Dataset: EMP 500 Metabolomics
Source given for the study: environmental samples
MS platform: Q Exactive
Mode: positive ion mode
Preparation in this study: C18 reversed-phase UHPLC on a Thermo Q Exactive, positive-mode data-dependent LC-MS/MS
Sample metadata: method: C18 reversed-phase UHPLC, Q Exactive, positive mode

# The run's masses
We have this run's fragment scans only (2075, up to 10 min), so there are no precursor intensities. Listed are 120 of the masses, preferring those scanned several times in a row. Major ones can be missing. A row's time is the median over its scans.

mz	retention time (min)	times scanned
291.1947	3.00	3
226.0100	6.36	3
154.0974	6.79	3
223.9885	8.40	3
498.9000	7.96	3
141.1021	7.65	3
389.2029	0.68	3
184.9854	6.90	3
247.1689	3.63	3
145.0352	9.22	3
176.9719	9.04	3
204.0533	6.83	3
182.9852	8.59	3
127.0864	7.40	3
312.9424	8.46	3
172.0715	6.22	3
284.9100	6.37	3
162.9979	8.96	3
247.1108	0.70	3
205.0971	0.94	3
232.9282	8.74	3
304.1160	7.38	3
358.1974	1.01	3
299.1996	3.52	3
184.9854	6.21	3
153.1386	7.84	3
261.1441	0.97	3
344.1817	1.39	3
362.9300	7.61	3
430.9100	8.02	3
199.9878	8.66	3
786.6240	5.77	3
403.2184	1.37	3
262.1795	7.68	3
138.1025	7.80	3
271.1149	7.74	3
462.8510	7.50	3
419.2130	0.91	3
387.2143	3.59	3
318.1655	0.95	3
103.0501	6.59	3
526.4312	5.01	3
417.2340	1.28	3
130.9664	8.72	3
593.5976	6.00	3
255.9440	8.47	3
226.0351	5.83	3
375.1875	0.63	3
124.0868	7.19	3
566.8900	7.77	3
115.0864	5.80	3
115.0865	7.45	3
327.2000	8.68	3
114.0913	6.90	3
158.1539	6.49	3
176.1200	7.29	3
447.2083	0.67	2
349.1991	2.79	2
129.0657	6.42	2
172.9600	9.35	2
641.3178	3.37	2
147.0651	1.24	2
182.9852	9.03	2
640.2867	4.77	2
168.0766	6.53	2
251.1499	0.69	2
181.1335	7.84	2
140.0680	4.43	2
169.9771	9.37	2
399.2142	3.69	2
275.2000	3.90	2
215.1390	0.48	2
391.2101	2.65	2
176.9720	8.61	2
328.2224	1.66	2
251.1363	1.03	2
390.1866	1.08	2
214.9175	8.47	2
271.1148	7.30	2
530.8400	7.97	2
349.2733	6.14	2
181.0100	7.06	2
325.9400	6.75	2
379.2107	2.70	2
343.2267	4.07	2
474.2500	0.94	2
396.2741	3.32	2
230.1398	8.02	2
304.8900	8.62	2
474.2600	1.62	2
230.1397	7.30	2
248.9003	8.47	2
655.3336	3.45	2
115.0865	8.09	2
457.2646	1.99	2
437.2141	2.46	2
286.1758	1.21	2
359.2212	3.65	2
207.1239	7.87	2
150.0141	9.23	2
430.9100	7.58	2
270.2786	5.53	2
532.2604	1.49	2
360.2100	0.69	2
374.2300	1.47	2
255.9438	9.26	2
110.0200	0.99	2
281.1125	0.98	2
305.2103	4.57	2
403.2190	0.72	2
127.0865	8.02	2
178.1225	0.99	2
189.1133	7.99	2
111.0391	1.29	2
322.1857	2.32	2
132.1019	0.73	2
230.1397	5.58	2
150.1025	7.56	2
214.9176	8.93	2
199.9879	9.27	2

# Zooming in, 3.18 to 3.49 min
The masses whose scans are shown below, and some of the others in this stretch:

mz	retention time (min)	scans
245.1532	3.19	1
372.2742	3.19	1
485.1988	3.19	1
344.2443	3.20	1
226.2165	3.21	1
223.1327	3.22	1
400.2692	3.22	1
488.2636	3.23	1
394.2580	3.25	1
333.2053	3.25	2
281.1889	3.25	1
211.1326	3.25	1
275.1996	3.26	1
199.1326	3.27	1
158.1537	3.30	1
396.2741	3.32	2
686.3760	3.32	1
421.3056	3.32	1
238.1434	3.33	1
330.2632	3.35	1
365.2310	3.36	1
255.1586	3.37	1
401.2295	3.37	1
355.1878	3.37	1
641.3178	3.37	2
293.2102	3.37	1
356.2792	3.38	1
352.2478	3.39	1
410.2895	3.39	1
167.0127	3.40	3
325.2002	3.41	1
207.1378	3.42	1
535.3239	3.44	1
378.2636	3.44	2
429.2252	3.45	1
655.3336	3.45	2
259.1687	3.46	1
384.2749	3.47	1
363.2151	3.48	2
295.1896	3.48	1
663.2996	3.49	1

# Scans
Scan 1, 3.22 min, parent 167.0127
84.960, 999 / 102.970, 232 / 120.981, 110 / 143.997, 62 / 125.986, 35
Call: Likely inorganic or metal-containing ion.

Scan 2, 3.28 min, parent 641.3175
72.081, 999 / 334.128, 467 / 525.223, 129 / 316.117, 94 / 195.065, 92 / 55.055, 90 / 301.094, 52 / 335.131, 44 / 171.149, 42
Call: By mass alone: 72.081 C4H10N+, 55.055 C4H7+.

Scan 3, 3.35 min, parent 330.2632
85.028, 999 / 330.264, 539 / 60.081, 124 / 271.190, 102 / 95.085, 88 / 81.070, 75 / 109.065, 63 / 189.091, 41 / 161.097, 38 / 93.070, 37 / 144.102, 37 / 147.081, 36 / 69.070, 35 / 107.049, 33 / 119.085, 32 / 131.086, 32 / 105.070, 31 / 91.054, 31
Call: Fragments are those of a acylcarnitine. Mass fits CAR 11:0, C18H35NO4, as [M+H]+. The spectrum gives chain length, not branching or attachment site.
Assigned peaks:
- 330.264 precursor
- 271.190 C15H27O4+ (loss of C3H9N)
- 109.065 C7H9O+
- 95.085 C7H11+
- 85.028 C4H5O2+
- 81.070 C6H9+
- 60.081 C3H10N+

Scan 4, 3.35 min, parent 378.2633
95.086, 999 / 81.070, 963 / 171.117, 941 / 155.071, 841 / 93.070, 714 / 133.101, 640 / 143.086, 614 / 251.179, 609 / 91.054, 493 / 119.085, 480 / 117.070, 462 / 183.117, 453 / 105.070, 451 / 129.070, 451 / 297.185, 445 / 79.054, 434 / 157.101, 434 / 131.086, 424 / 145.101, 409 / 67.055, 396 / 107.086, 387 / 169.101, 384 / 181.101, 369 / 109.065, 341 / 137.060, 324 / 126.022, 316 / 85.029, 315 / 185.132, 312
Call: Composition C22H36NO4+; not identified further.
Assigned peaks:
- 297.185 C20H25O2+
- 251.179 C19H23+
- 185.132 C14H17+
- 183.117 C14H15+
- 181.101 C14H13+
- 171.117 C13H15+
- 169.101 C13H13+
- 157.101 C12H13+
- 155.071 C8H11O3+
- 145.101 C11H13+
- 143.086 C11H11+
- 137.060 C8H9O2+
- 133.101 C10H13+
- 131.086 C10H11+
- 129.070 C10H9+
- 119.085 C9H11+
- 117.070 C9H9+
- 109.065 C7H9O+
- 107.086 C8H11+
- 105.070 C8H9+
- 95.086 C7H11+
- 93.070 C7H9+
- 91.054 C7H7+
- 85.029 C4H5O2+
- 81.070 C6H9+
- 79.054 C6H7+
- 67.055 C5H7+

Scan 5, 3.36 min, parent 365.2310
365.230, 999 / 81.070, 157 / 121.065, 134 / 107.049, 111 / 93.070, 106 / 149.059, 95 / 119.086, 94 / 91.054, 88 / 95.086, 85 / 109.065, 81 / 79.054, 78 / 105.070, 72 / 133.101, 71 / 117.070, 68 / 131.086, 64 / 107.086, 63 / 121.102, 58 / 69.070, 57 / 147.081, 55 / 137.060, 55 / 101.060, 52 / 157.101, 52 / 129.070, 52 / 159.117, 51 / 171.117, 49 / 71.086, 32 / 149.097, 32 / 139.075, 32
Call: Composition C21H33O5+; not identified further.
Assigned peaks:
- 365.230 precursor
- 171.117 C13H15+
- 159.117 C12H15+
- 157.101 C12H13+
- 149.097 C10H13O+
- 149.059 C9H9O2+
- 147.081 C10H11O+
- 139.075 C8H11O2+
- 137.060 C8H9O2+
- 133.101 C10H13+
- 131.086 C10H11+
- 129.070 C10H9+
- 121.102 C9H13+
- 121.065 C8H9O+
- 119.086 C9H11+
- 117.070 C9H9+
- 109.065 C7H9O+
- 107.086 C8H11+
- 107.049 C7H7O+
- 105.070 C8H9+
- 101.060 C5H9O2+
- 95.086 C7H11+
- 93.070 C7H9+
- 91.054 C7H7+
- 81.070 C6H9+
- 79.054 C6H7+
- 71.086 C5H11+
- 69.070 C5H9+

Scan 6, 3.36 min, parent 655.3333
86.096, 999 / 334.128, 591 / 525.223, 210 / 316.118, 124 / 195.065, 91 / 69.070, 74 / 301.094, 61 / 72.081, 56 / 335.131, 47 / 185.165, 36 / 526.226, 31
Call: By mass alone: 86.096 C5H12N+, 72.081 C4H10N+, 69.070 C5H9+.

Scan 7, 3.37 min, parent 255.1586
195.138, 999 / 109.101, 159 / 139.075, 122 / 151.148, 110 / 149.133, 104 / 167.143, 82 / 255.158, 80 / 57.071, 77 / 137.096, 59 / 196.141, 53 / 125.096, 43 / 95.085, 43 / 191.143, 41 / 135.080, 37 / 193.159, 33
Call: Composition C14H23O4+; not identified further.
Assigned peaks:
- 255.158 precursor
- 195.138 C12H19O2+ (loss of C2H4O2)
- 191.143 C13H19O+ (loss of CH2O2 + H2O)
- 167.143 C11H19O+ (loss of C3H4O3)
- 151.148 C11H19+
- 149.133 C11H17+
- 139.075 C8H11O2+
- 137.096 C9H13O+
- 125.096 C8H13O+
- 109.101 C8H13+
- 95.085 C7H11+

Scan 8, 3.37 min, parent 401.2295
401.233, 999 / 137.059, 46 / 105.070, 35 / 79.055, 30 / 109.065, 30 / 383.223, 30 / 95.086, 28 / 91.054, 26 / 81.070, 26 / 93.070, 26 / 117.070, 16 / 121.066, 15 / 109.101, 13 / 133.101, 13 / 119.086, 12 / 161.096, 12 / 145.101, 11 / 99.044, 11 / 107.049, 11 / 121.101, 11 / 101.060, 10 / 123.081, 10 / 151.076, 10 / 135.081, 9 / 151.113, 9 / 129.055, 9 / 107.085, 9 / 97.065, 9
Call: Formula only (level 4): C24H32O5, [M+H]+.
Assigned peaks:
- 401.233 precursor
- 383.223 C24H31O4+ (loss of H2O)
- 161.096 C11H13O+
- 151.113 C10H15O+
- 145.101 C11H13+
- 137.059 C8H9O2+
- 135.081 C9H11O+
- 133.101 C10H13+
- 129.055 C6H9O3+
- 123.081 C8H11O+
- 121.101 C9H13+
- 121.066 C8H9O+
- 119.086 C9H11+
- 117.070 C9H9+
- 109.101 C8H13+
- 109.065 C7H9O+
- 107.085 C8H11+
- 107.049 C7H7O+
- 105.070 C8H9+
- 101.060 C5H9O2+
- 99.044 C5H7O2+
- 97.065 C6H9O+
- 95.086 C7H11+
- 93.070 C7H9+
- 91.054 C7H7+
- 81.070 C6H9+
- 79.055 C6H7+

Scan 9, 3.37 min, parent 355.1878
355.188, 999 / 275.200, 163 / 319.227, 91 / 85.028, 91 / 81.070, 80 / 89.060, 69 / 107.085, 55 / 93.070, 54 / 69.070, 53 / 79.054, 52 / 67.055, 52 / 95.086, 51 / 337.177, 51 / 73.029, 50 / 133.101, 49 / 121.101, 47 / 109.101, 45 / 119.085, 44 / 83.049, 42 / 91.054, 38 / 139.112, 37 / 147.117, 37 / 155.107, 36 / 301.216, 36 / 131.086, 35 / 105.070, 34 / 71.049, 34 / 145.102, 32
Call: Likely formula C20H28O4 ([M+Na]+, ion C20H28NaO4+).
Assigned peaks:
- 355.188 precursor
- 337.177 C20H26NaO3+ (loss of H2O)
- 275.200 C18H27O2+ (loss of C2HNaO2)
- 155.107 C9H15O2+
- 147.117 C11H15+
- 145.102 C11H13+
- 139.112 C9H15O+
- 133.101 C10H13+
- 131.086 C10H11+
- 121.101 C9H13+
- 119.085 C9H11+
- 109.101 C8H13+
- 107.085 C8H11+
- 105.070 C8H9+
- 95.086 C7H11+
- 93.070 C7H9+
- 91.054 C7H7+
- 85.028 C4H5O2+
- 83.049 C5H7O+
- 81.070 C6H9+
- 79.054 C6H7+
- 73.029 C3H5O2+
- 71.049 C4H7O+
- 69.070 C5H9+
- 67.055 C5H7+

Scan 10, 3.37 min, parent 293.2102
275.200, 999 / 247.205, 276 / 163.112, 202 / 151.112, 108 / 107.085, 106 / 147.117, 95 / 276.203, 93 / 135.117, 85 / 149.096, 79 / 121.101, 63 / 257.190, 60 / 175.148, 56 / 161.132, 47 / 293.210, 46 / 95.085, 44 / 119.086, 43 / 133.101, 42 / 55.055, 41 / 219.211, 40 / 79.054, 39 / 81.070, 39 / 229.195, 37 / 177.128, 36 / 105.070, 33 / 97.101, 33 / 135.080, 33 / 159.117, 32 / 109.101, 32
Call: Composition C18H29O3+; not identified further.
Assigned peaks:
- 293.210 precursor
- 275.200 C18H27O2+ (loss of H2O)
- 257.190 C18H25O+ (loss of 2 H2O)
- 247.205 C17H27O+ (loss of CH2O2)
- 175.148 C13H19+
- 163.112 C11H15O+
- 161.132 C12H17+
- 151.112 C10H15O+
- 149.096 C10H13O+
- 147.117 C11H15+
- 135.117 C10H15+
- 133.101 C10H13+
- 121.101 C9H13+
- 119.086 C9H11+
- 107.085 C8H11+
- 95.085 C7H11+
- 55.055 C4H7+

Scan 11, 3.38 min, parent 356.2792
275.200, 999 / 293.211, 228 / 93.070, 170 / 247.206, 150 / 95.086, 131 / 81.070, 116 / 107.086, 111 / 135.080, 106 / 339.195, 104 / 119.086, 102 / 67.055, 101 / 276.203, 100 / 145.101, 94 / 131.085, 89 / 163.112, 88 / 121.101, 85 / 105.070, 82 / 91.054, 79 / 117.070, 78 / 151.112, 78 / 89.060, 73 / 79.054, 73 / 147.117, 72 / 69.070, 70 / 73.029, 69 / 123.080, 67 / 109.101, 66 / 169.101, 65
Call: Best ion formula, uncertain: C20H38NO4+.
Assigned peaks:
- 293.211 C18H29O3+
- 275.200 C18H27O2+
- 247.206 C17H27O+
- 169.101 C13H13+
- 163.112 C11H15O+
- 151.112 C10H15O+
- 147.117 C11H15+
- 145.101 C11H13+
- 135.080 C9H11O+
- 131.085 C10H11+
- 123.080 C8H11O+
- 121.101 C9H13+
- 119.086 C9H11+
- 117.070 C9H9+
- 109.101 C8H13+
- 107.086 C8H11+
- 105.070 C8H9+
- 95.086 C7H11+
- 93.070 C7H9+
- 91.054 C7H7+
- 81.070 C6H9+
- 79.054 C6H7+
- 73.029 C3H5O2+
- 69.070 C5H9+
- 67.055 C5H7+

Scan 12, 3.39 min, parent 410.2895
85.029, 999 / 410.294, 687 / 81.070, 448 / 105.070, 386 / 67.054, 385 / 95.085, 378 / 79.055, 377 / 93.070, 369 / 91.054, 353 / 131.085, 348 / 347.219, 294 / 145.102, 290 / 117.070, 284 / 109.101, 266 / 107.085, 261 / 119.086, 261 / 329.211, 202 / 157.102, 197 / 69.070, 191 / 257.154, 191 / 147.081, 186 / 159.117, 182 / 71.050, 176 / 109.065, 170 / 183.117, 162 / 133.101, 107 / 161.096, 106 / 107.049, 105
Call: Tentative formulas, best first: C23H40NO5+, score 0.86. Assuming C23H40NO5+: fragment formulas: 329.211 C21H29O3+, 183.117 C14H15+, 161.096 C11H13O+, 159.117 C12H15+, 157.102 C12H13+, 147.081 C10H11O+, 145.102 C11H13+, 133.101 C10H13+, 131.085 C10H11+, 119.086 C9H11+, 117.070 C9H9+, 109.101 C8H13+, 109.065 C7H9O+, 107.085 C8H11+, 107.049 C7H7O+, 105.070 C8H9+, 95.085 C7H11+, 93.070 C7H9+, 91.054 C7H7+, 85.029 C4H5O2+, 81.070 C6H9+, 79.055 C6H7+, 71.050 C4H7O+, 69.070 C5H9+, 67.054 C5H7+.

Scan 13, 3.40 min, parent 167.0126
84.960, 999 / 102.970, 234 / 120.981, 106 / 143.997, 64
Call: Likely inorganic or metal-containing ion.

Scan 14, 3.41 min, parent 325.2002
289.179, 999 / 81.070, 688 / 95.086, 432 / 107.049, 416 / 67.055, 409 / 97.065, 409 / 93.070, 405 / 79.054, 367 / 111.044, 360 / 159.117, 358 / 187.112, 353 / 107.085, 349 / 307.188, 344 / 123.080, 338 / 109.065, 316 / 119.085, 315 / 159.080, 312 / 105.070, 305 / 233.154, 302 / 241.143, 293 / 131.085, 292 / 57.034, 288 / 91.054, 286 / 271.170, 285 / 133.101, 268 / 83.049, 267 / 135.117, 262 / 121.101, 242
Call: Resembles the [M+H-H2O]+ spectrum of FA 18:2;O3 (m/z 311.2217); the precursor differs by +O -H2. Ion formula C18H29O5+. The link is tentative.
Assigned peaks:
- 289.179 C18H25O3+ (loss of 2 H2O)
- 271.170 C18H23O2+ (loss of 3 H2O)
- 159.117 C12H15+
- 159.080 C11H11O+
- 135.117 C10H15+
- 133.101 C10H13+
- 131.085 C10H11+
- 123.080 C8H11O+
- 121.101 C9H13+
- 119.085 C9H11+
- 111.044 C6H7O2+
- 109.065 C7H9O+
- 107.085 C8H11+
- 107.049 C7H7O+
- 105.070 C8H9+
- 97.065 C6H9O+
- 95.086 C7H11+
- 93.070 C7H9+
- 91.054 C7H7+
- 83.049 C5H7O+
- 81.070 C6H9+
- 79.054 C6H7+
- 67.055 C5H7+

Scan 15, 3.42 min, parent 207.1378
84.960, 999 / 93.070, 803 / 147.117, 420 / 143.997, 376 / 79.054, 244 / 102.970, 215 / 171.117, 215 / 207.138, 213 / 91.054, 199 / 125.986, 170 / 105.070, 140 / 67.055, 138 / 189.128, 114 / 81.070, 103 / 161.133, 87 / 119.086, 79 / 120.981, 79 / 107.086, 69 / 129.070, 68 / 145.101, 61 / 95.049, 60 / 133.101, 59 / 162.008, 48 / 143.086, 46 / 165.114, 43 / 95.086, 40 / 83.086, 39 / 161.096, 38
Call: Composition C13H19O2+; not identified further.
Assigned peaks:
- 207.138 precursor
- 189.128 C13H17O+ (loss of H2O)
- 171.117 C13H15+ (loss of 2 H2O)
- 161.133 C12H17+ (loss of CH2O2)
- 147.117 C11H15+ (loss of C2H4O2)
- 145.101 C11H13+ (loss of C2H6O2)
- 143.086 C11H11+
- 133.101 C10H13+ (loss of C3H6O2)
- 129.070 C10H9+
- 119.086 C9H11+ (loss of C4H8O2)
- 107.086 C8H11+
- 105.070 C8H9+
- 95.086 C7H11+
- 95.049 C6H7O+
- 93.070 C7H9+
- 91.054 C7H7+
- 81.070 C6H9+
- 79.054 C6H7+
- 67.055 C5H7+

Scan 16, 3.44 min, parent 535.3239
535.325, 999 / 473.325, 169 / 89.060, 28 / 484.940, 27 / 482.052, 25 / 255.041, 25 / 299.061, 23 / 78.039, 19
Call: Likely formula C28H48O8 ([M+Na]+, ion C28H48NaO8+). Another ion of the same compound would help confirm this.
Assigned peaks:
- 535.325 precursor
- 473.325 C27H46NaO5+ (loss of CH2O3)

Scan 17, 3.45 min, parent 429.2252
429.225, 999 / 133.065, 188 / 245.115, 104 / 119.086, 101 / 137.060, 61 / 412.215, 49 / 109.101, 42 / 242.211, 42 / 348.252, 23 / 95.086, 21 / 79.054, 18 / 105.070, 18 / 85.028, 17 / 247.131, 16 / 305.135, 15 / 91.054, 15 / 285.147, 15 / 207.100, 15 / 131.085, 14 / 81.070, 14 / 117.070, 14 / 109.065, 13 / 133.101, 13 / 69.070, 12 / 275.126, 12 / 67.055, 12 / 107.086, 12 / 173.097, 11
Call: A weak lead: LPG 12:0, C18H37O9P, [M+H]+. This scan alone may not settle the call.
Assigned peaks:
- 429.225 precursor
- 305.135 C10H26O8P+
- 285.147 C11H26O6P+
- 275.126 C9H24O7P+
- 245.115 C8H22O6P+
- 173.097 C12H13O+
- 137.060 C8H9O2+
- 133.101 C10H13+
- 133.065 C9H9O+
- 131.085 C10H11+
- 119.086 C9H11+
- 117.070 C9H9+
- 109.101 C8H13+
- 109.065 C7H9O+
- 107.086 C8H11+
- 105.070 C8H9+
- 95.086 C7H11+
- 91.054 C7H7+
- 85.028 C4H5O2+
- 81.070 C6H9+
- 79.054 C6H7+
- 69.070 C5H9+
- 67.055 C5H7+

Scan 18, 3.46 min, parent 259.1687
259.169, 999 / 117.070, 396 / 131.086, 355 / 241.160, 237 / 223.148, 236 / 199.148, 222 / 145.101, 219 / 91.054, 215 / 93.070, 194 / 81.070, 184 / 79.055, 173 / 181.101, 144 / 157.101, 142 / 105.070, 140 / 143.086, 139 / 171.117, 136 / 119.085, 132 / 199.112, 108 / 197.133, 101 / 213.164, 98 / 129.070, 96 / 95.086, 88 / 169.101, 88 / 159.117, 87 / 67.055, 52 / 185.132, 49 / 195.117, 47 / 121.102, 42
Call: Composition C17H23O2+; not identified further.
Assigned peaks:
- 259.169 precursor
- 241.160 C17H21O+ (loss of H2O)
- 223.148 C17H19+ (loss of 2 H2O)
- 213.164 C16H21+ (loss of CH2O2)
- 199.148 C15H19+ (loss of C2H4O2)
- 199.112 C14H15O+ (loss of C3H8O)
- 197.133 C15H17+ (loss of C2H6O2)
- 195.117 C15H15+
- 185.132 C14H17+ (loss of C3H6O2)
- 181.101 C14H13+
- 171.117 C13H15+ (loss of C4H8O2)
- 169.101 C13H13+ (loss of C4H10O2)
- 159.117 C12H15+
- 157.101 C12H13+
- 145.101 C11H13+
- 143.086 C11H11+
- 131.086 C10H11+
- 129.070 C10H9+
- 121.102 C9H13+
- 119.085 C9H11+
- 117.070 C9H9+
- 105.070 C8H9+
- 95.086 C7H11+
- 93.070 C7H9+
- 91.054 C7H7+
- 81.070 C6H9+
- 79.055 C6H7+
- 67.055 C5H7+

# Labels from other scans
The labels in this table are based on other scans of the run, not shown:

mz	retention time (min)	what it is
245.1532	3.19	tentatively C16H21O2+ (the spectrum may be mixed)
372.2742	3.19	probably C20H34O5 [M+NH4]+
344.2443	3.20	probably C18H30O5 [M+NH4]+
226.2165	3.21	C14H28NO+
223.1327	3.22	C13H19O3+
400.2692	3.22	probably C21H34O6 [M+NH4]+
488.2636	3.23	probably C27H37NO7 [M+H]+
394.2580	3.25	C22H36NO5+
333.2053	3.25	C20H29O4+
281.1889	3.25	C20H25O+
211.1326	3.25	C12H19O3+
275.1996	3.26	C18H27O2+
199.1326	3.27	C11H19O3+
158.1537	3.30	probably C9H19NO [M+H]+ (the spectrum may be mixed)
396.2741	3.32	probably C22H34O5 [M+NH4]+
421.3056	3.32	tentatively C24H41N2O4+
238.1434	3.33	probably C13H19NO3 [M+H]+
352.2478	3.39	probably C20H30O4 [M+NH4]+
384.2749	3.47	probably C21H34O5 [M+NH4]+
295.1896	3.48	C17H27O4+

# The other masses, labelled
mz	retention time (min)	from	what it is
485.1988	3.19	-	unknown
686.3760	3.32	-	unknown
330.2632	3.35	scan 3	CAR 11:0, C18H35NO4 [M+H]+
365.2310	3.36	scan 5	C21H33O5+
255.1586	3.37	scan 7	C14H23O4+
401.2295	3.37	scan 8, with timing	probably C24H32O5 [M+H]+, though it may just be [M+Na]+ of the molecule that gives 396.2741 (C22H34O5)
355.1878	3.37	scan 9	probably C20H28O4 [M+Na]+
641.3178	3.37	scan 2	unknown
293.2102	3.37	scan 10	C18H29O3+
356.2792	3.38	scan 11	tentatively C20H38NO4+
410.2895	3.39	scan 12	unknown
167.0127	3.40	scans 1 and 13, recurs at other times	probably an inorganic or metal-containing ion (perhaps background, or a peak's tail)
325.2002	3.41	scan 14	C18H29O5+
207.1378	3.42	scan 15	C13H19O2+
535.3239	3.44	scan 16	probably C28H48O8 [M+Na]+
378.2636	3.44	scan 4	C22H36NO4+
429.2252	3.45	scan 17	tentatively LPG 12:0, C18H37O9P [M+H]+
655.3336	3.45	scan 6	unknown
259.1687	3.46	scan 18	C17H23O2+
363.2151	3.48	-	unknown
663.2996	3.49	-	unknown